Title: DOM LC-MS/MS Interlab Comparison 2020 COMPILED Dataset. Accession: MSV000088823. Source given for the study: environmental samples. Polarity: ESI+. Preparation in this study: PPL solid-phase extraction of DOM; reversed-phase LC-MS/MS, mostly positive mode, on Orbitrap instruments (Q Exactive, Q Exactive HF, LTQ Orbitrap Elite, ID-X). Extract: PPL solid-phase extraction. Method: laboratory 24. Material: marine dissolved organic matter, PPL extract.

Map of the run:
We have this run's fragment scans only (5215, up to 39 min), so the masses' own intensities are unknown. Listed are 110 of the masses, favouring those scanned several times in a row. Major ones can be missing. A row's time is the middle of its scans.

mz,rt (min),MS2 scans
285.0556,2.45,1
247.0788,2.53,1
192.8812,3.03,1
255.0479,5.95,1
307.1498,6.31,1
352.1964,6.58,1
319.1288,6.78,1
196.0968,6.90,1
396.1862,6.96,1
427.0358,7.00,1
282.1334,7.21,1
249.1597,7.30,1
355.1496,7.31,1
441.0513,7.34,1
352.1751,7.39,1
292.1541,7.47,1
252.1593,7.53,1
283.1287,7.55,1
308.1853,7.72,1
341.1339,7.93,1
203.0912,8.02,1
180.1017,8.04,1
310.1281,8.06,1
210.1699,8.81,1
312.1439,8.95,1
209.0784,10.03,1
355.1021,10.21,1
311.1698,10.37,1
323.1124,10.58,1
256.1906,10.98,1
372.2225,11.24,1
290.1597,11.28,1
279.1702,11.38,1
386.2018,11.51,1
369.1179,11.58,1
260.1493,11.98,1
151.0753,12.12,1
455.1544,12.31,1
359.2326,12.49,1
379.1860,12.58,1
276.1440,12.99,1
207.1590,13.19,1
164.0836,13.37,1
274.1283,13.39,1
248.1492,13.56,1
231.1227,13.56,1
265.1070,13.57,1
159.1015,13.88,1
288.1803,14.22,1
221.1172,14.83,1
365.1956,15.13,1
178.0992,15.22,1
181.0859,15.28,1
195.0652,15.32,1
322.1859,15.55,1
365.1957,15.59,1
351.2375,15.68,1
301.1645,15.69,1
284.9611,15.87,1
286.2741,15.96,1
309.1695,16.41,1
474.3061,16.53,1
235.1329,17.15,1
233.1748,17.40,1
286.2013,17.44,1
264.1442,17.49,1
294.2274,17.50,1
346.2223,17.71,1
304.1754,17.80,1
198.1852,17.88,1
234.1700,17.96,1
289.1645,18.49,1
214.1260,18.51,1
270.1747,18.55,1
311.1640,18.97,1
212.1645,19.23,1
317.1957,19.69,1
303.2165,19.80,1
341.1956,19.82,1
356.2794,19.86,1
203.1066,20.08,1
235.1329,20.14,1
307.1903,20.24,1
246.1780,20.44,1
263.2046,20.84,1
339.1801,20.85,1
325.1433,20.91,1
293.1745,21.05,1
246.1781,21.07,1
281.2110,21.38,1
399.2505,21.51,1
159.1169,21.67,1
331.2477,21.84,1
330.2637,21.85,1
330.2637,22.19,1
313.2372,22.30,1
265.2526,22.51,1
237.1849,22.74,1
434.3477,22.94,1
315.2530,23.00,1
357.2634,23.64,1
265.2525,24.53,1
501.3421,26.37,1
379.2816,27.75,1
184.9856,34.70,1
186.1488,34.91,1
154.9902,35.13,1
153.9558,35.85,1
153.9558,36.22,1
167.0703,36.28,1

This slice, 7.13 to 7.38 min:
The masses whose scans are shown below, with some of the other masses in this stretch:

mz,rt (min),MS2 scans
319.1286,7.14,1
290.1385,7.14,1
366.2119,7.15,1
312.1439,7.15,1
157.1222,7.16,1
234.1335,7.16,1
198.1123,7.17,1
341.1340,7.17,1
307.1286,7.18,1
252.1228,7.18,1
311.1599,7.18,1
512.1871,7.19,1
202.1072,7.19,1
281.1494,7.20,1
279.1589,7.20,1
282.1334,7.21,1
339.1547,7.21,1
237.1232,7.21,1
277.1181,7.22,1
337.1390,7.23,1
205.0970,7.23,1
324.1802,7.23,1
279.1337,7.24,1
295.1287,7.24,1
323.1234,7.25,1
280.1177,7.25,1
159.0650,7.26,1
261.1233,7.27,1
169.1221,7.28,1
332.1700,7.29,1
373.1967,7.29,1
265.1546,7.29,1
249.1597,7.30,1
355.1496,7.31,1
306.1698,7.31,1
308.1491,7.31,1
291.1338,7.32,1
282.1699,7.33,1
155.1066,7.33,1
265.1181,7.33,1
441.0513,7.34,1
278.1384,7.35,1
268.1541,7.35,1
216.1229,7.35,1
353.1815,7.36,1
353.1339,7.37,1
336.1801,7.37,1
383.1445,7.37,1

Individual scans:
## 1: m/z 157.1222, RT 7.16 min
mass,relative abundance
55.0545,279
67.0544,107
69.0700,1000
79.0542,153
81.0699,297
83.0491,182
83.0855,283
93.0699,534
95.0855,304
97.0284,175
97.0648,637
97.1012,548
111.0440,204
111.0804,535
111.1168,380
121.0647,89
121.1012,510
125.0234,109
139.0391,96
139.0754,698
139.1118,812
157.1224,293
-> Ion C9H17O2+, likely [M+H]+ of C9H16O2; structure open. (p = 0.97).
Fragment ions:
55.0545 = C4H7+
67.0544 = C5H7+
69.0700 = C5H9+
79.0542 = C6H7+
81.0699 = C6H9+
83.0491 = C5H7O+
83.0855 = C6H11+
93.0699 = C7H9+
95.0855 = C7H11+
97.0648 = C6H9O+
97.1012 = C7H13+
111.0804 = C7H11O+
111.1168 = C8H15+
121.1012 = C9H13+
139.1118 = C9H15O+
157.1224 = precursor

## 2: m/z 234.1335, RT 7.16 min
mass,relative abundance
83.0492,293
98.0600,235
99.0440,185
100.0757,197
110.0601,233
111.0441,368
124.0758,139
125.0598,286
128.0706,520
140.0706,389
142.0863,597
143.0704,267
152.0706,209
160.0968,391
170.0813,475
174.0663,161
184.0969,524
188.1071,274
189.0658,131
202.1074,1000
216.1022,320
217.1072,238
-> Ion C10H20NO5+, likely [M+H]+ of C10H19NO5; structure open. (p = 0.94). Likely class: Organooxygen compounds.
Fragment ions:
83.0492 = C5H7O+
98.0600 = C5H8NO+
99.0440 = C5H7O2+
100.0757 = C5H10NO+
110.0601 = C6H8NO+
111.0441 = C6H7O2+
124.0758 = C7H10NO+
125.0598 = C7H9O2+
128.0706 = C6H10NO2+
140.0706 = C7H10NO2+
142.0863 = C7H12NO2+
143.0704 = C7H11O3+
152.0706 = C8H10NO2+
160.0968 = C7H14NO3+
170.0813 = C8H12NO3+
184.0969 = C9H14NO3+
202.1074 = C9H16NO4+
217.1072 = C10H17O5+

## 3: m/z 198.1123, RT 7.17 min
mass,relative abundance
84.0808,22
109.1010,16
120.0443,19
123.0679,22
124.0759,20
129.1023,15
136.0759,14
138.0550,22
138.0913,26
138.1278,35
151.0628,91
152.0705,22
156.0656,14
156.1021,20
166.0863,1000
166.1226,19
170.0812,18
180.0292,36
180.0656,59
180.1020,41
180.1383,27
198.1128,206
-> Ion C10H16NO3+, likely [M+H]+ of C10H15NO3; structure open. (p = 0.96).
Fragment ions:
166.0863 = C9H12NO2+
180.1020 = C10H14NO2+
198.1128 = precursor

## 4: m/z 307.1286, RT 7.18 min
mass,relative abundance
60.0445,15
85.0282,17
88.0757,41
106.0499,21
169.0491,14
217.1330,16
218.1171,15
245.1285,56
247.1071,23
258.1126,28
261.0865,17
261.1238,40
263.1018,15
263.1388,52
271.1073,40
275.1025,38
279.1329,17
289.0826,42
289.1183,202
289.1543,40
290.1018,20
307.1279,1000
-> The ion is C15H19N2O5+. (p = 1.00).
Fragment ions:
60.0445 = C2H6NO+
85.0282 = C4H5O2+
88.0757 = C4H10NO+
106.0499 = C3H8NO3+
169.0491 = C8H9O4+
217.1330 = C13H17N2O+
218.1171 = C13H16NO2+
245.1285 = C14H17N2O2+
247.1071 = C13H15N2O3+
261.0865 = C13H13N2O4+
261.1238 = C14H17N2O3+
263.1018 = C13H15N2O4+
263.1388 = C14H19N2O3+
271.1073 = C15H15N2O3+
275.1025 = C14H15N2O4+
289.1183 = C15H17N2O4+
290.1018 = C15H16NO5+
307.1279 = precursor

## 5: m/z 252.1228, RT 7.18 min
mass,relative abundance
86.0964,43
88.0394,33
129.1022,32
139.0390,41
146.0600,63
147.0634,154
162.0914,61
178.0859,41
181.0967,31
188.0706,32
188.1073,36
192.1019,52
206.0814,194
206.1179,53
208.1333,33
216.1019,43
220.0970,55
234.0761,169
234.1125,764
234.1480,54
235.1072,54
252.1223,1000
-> The ion is C13H18NO4+. (p = 1.00).
Fragment ions:
86.0964 = C5H12N+
88.0394 = C3H6NO2+
139.0390 = C7H7O3+
146.0600 = C9H8NO+
162.0914 = C10H12NO+
178.0859 = C10H12NO2+
188.0706 = C11H10NO2+
188.1073 = C12H14NO+
192.1019 = C11H14NO2+
206.0814 = C11H12NO3+
206.1179 = C12H16NO2+
208.1333 = C12H18NO2+
216.1019 = C13H14NO2+
220.0970 = C12H14NO3+
234.1125 = C13H16NO3+
252.1223 = precursor

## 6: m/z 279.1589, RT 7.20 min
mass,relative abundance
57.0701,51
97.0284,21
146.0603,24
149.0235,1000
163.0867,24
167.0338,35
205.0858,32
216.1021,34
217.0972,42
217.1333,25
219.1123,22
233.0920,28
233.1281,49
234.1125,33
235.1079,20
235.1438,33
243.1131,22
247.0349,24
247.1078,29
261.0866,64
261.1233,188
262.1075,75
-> Ion C16H23O4+, likely [M+H]+ of C16H22O4; structure open. (p = 0.99). Likely class: Benzene and substituted derivatives.
Possible structures for C16H22O4 [M+H]+ (probability):
Dibutyl phthalate, CCCCOC(=O)c1ccccc1C(=O)OCCCC (0.32)
Octyl hydrogen phthalate, CCCCCCCCOC(=O)c1ccccc1C(=O)O (0.08)
Diisobutyl phthalate, CC(C)COC(=O)c1ccccc1C(=O)OCC(C)C (0.05)
Butyl isobutyl phthalate, CCCCOC(=O)c1ccccc1C(=O)OCC(C)C (0.04)
other (0.51)
Fragment ions:
57.0701 = C4H9+
149.0235 = C8H5O3+

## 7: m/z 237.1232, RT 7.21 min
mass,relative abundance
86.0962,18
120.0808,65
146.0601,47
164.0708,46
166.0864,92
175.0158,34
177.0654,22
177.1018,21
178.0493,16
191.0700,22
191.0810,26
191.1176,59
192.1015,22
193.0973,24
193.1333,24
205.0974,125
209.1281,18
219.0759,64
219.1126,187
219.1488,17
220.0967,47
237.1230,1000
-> The ion is C12H17N2O3+. (p = 0.99).
Fragment ions:
86.0962 = C5H12N+
120.0808 = C8H10N+
146.0601 = C9H8NO+
164.0708 = C9H10NO2+
166.0864 = C9H12NO2+
177.0654 = C9H9N2O2+
177.1018 = C10H13N2O+
178.0493 = C9H8NO3+
191.0700 = C11H11O3+
191.0810 = C10H11N2O2+
191.1176 = C11H15N2O+
192.1015 = C11H14NO2+
193.0973 = C10H13N2O2+
193.1333 = C11H17N2O+
205.0974 = C11H13N2O2+
209.1281 = C11H17N2O2+
219.1126 = C12H15N2O2+
220.0967 = C12H14NO3+
237.1230 = precursor

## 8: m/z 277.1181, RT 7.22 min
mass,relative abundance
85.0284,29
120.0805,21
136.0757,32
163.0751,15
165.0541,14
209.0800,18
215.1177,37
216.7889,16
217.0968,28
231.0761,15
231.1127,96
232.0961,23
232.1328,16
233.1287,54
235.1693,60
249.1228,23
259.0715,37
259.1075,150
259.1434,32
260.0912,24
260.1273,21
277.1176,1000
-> The ion is C14H17N2O4+. (p = 1.00).
Fragment ions:
85.0284 = C4H5O2+
120.0805 = C8H10N+
136.0757 = C8H10NO+
163.0751 = C10H11O2+
165.0541 = C9H9O3+
209.0800 = C11H13O4+
215.1177 = C13H15N2O+
217.0968 = C12H13N2O2+
231.0761 = C12H11N2O3+
231.1127 = C13H15N2O2+
232.0961 = C13H14NO3+
233.1287 = C13H17N2O2+
249.1228 = C13H17N2O3+
259.1075 = C14H15N2O3+
260.0912 = C14H14NO4+
277.1176 = precursor

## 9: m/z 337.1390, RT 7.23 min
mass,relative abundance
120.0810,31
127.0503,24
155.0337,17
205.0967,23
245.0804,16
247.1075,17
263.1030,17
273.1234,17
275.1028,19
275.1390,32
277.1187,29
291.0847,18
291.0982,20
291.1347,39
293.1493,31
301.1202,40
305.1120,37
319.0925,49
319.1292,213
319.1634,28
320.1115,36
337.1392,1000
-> Ion formula probably C16H21N2O6+. (p = 0.85).
Fragment ions:
120.0810 = C8H10N+
127.0503 = C5H7N2O2+
155.0337 = C7H7O4+
205.0967 = C11H13N2O2+
245.0804 = C14H13O4+
247.1075 = C13H15N2O3+
263.1030 = C13H15N2O4+
273.1234 = C15H17N2O3+
275.1028 = C14H15N2O4+
275.1390 = C15H19N2O3+
277.1187 = C14H17N2O4+
291.0982 = C14H15N2O5+
291.1347 = C15H19N2O4+
293.1493 = C15H21N2O4+
319.1292 = C16H19N2O5+
337.1392 = precursor

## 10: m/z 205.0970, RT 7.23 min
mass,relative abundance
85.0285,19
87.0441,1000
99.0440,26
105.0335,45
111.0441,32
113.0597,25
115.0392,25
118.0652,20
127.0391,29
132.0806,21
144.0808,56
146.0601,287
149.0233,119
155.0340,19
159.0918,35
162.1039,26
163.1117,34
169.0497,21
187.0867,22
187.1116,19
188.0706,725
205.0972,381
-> The ion is C11H13N2O2+. (p = 1.00). Likely class: Indoles and derivatives.
Fragment ions:
87.0441 = C4H7O2+
105.0335 = C7H5O+
144.0808 = C10H10N+
146.0601 = C9H8NO+
188.0706 = C11H10NO2+
205.0972 = precursor

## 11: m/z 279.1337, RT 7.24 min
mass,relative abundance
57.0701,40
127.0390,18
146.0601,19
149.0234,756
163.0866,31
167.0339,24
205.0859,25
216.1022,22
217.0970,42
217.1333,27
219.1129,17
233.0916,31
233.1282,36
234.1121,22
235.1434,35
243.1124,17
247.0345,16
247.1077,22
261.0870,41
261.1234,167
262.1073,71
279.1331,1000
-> The ion is C14H19N2O4+. (p = 0.99).
Fragment ions:
57.0701 = C4H9+
149.0234 = C8H5O3+
163.0866 = C9H11N2O+
217.0970 = C12H13N2O2+
233.0916 = C12H13N2O3+
233.1282 = C13H17N2O2+
235.1434 = C13H19N2O2+
261.1234 = C14H17N2O3+
262.1073 = C14H16NO4+
279.1331 = precursor

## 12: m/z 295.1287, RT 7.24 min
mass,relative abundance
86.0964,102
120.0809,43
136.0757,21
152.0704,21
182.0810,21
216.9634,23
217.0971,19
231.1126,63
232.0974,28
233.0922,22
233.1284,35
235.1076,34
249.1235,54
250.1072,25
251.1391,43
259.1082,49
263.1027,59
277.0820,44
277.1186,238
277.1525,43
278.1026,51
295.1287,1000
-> The ion is C14H19N2O5+. (p = 1.00).
Fragment ions:
86.0964 = C5H12N+
120.0809 = C8H10N+
136.0757 = C8H10NO+
152.0704 = C8H10NO2+
182.0810 = C9H12NO3+
217.0971 = C12H13N2O2+
231.1126 = C13H15N2O2+
232.0974 = C13H14NO3+
233.0922 = C12H13N2O3+
233.1284 = C13H17N2O2+
235.1076 = C12H15N2O3+
249.1235 = C13H17N2O3+
250.1072 = C13H16NO4+
251.1391 = C13H19N2O3+
259.1082 = C14H15N2O3+
263.1027 = C13H15N2O4+
277.1186 = C14H17N2O4+
278.1026 = C14H16NO5+
295.1287 = precursor

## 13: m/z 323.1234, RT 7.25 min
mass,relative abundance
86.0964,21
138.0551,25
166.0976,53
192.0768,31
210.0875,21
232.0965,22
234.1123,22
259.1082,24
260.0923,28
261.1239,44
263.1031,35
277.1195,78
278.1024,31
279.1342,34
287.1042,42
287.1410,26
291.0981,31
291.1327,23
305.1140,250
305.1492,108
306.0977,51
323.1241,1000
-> The ion is C15H19N2O6+. (p = 0.99).
Fragment ions:
86.0964 = C5H12N+
138.0551 = C7H8NO2+
232.0965 = C13H14NO3+
234.1123 = C13H16NO3+
259.1082 = C14H15N2O3+
260.0923 = C14H14NO4+
261.1239 = C14H17N2O3+
263.1031 = C13H15N2O4+
278.1024 = C14H16NO5+
279.1342 = C14H19N2O4+
291.0981 = C14H15N2O5+
305.1140 = C15H17N2O5+
306.0977 = C15H16NO6+
323.1241 = precursor

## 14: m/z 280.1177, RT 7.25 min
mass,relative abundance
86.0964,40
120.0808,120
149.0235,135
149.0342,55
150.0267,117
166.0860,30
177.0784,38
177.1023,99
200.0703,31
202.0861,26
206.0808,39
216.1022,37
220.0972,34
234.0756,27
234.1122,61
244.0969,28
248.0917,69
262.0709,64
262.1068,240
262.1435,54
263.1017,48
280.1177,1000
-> The ion is C14H18NO5+. (p = 1.00).
Fragment ions:
86.0964 = C5H12N+
120.0808 = C8H10N+
149.0235 = C8H5O3+
166.0860 = C9H12NO2+
177.0784 = C10H11NO2+•
200.0703 = C12H10NO2+
202.0861 = C12H12NO2+
206.0808 = C11H12NO3+
216.1022 = C13H14NO2+
220.0972 = C12H14NO3+
234.0756 = C12H12NO4+
234.1122 = C13H16NO3+
244.0969 = C14H14NO3+
248.0917 = C13H14NO4+
262.1068 = C14H16NO4+
280.1177 = precursor

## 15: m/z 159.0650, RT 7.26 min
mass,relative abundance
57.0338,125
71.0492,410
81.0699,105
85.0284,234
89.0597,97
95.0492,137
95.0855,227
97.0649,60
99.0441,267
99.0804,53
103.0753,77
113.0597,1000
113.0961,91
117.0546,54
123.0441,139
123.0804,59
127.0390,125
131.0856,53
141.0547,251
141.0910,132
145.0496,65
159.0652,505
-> Ion C7H11O4+, likely [M+H]+ of C7H10O4; structure open. (p = 0.88).
Fragment ions:
57.0338 = C3H5O+
71.0492 = C4H7O+
81.0699 = C6H9+
85.0284 = C4H5O2+
89.0597 = C4H9O2+
95.0492 = C6H7O+
97.0649 = C6H9O+
99.0441 = C5H7O2+
103.0753 = C5H11O2+
113.0597 = C6H9O2+
117.0546 = C5H9O3+
123.0441 = C7H7O2+
127.0390 = C6H7O3+
141.0547 = C7H9O3+
145.0496 = C6H9O4+
159.0652 = precursor

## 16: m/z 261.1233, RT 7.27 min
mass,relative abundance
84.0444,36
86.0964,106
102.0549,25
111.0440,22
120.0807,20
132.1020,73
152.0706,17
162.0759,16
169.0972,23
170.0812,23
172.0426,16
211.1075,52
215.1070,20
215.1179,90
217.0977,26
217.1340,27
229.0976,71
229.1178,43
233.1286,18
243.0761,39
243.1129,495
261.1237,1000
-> The ion is C14H17N2O3+. (p = 0.99).
Fragment ions:
84.0444 = C4H6NO+
86.0964 = C5H12N+
102.0549 = C4H8NO2+
111.0440 = C6H7O2+
169.0972 = C8H13N2O2+
170.0812 = C8H12NO3+
211.1075 = C10H15N2O3+
215.1179 = C13H15N2O+
217.0977 = C12H13N2O2+
217.1340 = C13H17N2O+
229.0976 = C13H13N2O2+
243.1129 = C14H15N2O2+
261.1237 = precursor

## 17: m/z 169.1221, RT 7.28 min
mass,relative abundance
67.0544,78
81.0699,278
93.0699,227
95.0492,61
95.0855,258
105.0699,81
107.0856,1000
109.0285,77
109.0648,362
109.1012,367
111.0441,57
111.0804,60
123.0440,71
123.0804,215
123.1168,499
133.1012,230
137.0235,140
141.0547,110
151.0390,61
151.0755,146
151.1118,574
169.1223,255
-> The ion is C10H17O2+. (p = 1.00).
Fragment ions:
67.0544 = C5H7+
81.0699 = C6H9+
93.0699 = C7H9+
95.0492 = C6H7O+
95.0855 = C7H11+
105.0699 = C8H9+
107.0856 = C8H11+
109.0648 = C7H9O+
109.1012 = C8H13+
111.0441 = C6H7O2+
111.0804 = C7H11O+
123.0804 = C8H11O+
123.1168 = C9H15+
133.1012 = C10H13+
151.1118 = C10H15O+
169.1223 = precursor

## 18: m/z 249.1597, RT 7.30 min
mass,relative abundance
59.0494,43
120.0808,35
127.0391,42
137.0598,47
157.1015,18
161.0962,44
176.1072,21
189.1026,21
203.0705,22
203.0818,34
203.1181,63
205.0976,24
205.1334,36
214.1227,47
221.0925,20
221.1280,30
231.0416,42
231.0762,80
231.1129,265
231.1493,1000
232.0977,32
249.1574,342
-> The ion is C14H21N2O2+. (p = 1.00).
Fragment ions:
59.0494 = C3H7O+
137.0598 = C8H9O2+
161.0962 = C11H13O+
203.1181 = C12H15N2O+
214.1227 = C14H16NO+
231.1493 = C14H19N2O+
249.1574 = precursor

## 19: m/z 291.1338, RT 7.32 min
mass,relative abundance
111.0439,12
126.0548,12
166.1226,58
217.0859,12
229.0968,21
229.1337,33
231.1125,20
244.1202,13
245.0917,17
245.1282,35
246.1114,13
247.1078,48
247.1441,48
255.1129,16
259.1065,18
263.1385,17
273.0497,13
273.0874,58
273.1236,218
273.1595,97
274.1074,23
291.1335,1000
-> The ion is C15H19N2O4+. (p = 0.98).
Fragment ions:
111.0439 = C6H7O2+
126.0548 = C6H8NO2+
166.1226 = C10H16NO+
217.0859 = C13H13O3+
229.0968 = C13H13N2O2+
229.1337 = C14H17N2O+
231.1125 = C13H15N2O2+
245.0917 = C13H13N2O3+
245.1282 = C14H17N2O2+
247.1078 = C13H15N2O3+
247.1441 = C14H19N2O2+
255.1129 = C15H15N2O2+
263.1385 = C14H19N2O3+
273.1236 = C15H17N2O3+
274.1074 = C15H16NO4+
291.1335 = precursor

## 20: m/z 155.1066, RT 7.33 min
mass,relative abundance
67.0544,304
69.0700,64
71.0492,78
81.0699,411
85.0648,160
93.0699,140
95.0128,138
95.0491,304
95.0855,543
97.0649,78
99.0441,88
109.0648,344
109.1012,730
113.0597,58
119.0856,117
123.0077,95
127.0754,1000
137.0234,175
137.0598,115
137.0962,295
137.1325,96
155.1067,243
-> Ion C9H15O2+, likely [M+H]+ of C9H14O2; structure open. (p = 0.86).
Fragment ions:
67.0544 = C5H7+
69.0700 = C5H9+
71.0492 = C4H7O+
81.0699 = C6H9+
85.0648 = C5H9O+
93.0699 = C7H9+
95.0491 = C6H7O+
95.0855 = C7H11+
97.0649 = C6H9O+
99.0441 = C5H7O2+
109.0648 = C7H9O+
109.1012 = C8H13+
113.0597 = C6H9O2+
119.0856 = C9H11+
127.0754 = C7H11O2+
137.0962 = C9H13O+
155.1067 = precursor

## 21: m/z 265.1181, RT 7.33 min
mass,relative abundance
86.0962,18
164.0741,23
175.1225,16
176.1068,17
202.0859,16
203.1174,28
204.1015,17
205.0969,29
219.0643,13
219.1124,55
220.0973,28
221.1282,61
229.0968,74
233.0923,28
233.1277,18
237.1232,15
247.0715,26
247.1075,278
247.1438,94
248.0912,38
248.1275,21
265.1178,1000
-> The ion is C13H17N2O4+. (p = 1.00).
Fragment ions:
86.0962 = C5H12N+
175.1225 = C11H15N2+
176.1068 = C11H14NO+
202.0859 = C12H12NO2+
203.1174 = C12H15N2O+
204.1015 = C12H14NO2+
205.0969 = C11H13N2O2+
219.1124 = C12H15N2O2+
220.0973 = C12H14NO3+
221.1282 = C12H17N2O2+
229.0968 = C13H13N2O2+
233.0923 = C12H13N2O3+
237.1232 = C12H17N2O3+
247.1075 = C13H15N2O3+
248.0912 = C13H14NO4+
265.1178 = precursor

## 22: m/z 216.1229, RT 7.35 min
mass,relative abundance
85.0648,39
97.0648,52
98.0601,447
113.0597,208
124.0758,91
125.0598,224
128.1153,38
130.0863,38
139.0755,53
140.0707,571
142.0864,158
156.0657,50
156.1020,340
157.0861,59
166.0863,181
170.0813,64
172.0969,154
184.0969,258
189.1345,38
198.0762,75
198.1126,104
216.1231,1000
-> The ion is C10H18NO4+. (p = 1.00).
Fragment ions:
85.0648 = C5H9O+
97.0648 = C6H9O+
98.0601 = C5H8NO+
113.0597 = C6H9O2+
124.0758 = C7H10NO+
125.0598 = C7H9O2+
130.0863 = C6H12NO2+
139.0755 = C8H11O2+
140.0707 = C7H10NO2+
142.0864 = C7H12NO2+
156.0657 = C7H10NO3+
156.1020 = C8H14NO2+
157.0861 = C8H13O3+
166.0863 = C9H12NO2+
170.0813 = C8H12NO3+
172.0969 = C8H14NO3+
184.0969 = C9H14NO3+
198.1126 = C10H16NO3+
216.1231 = precursor

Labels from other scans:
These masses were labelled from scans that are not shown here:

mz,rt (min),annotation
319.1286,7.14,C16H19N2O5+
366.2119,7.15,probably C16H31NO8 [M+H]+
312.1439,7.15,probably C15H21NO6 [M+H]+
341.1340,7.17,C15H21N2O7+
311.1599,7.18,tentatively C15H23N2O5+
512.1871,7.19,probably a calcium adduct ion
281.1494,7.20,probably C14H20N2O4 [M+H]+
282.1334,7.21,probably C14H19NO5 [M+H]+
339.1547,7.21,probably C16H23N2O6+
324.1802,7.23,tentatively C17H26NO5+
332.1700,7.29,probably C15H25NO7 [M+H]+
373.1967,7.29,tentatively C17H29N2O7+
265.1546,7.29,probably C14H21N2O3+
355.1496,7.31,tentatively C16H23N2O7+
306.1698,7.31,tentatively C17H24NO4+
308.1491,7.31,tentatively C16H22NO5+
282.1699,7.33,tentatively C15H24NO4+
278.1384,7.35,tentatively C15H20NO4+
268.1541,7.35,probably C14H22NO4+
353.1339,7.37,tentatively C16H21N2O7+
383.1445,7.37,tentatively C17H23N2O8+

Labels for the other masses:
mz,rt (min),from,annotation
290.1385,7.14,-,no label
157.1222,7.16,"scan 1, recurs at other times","probably C9H16O2 [M+H]+ (perhaps background, or a peak's tail)"
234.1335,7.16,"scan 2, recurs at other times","probably C10H19NO5 [M+H]+ (perhaps background, or a peak's tail)"
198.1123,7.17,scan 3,probably C10H15NO3 [M+H]+
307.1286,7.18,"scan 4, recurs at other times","C15H19N2O5+ (perhaps background, or a peak's tail)"
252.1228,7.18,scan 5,C13H18NO4+
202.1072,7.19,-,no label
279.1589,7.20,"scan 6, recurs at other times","probably C16H22O4 [M+H]+ (perhaps background, or a peak's tail)"
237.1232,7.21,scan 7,C12H17N2O3+
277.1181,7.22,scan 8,C14H17N2O4+
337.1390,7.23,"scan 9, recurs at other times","tentatively C16H21N2O6+ (perhaps background, or a peak's tail)"
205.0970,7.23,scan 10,C11H13N2O2+
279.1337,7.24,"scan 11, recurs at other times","C14H19N2O4+ (perhaps background, or a peak's tail)"
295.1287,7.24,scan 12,C14H19N2O5+
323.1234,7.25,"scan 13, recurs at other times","C15H19N2O6+ (perhaps background, or a peak's tail)"
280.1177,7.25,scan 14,C14H18NO5+
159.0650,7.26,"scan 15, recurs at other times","probably C7H10O4 [M+H]+ (perhaps background, or a peak's tail)"
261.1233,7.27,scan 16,C14H17N2O3+
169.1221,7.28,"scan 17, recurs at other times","C10H17O2+ (perhaps background, or a peak's tail)"
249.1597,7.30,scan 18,C14H21N2O2+
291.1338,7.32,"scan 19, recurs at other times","C15H19N2O4+ (perhaps background, or a peak's tail)"
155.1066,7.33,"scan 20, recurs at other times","probably C9H14O2 [M+H]+ (perhaps background, or a peak's tail)"
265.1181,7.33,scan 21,C13H17N2O4+
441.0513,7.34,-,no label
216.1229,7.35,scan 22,C10H18NO4+
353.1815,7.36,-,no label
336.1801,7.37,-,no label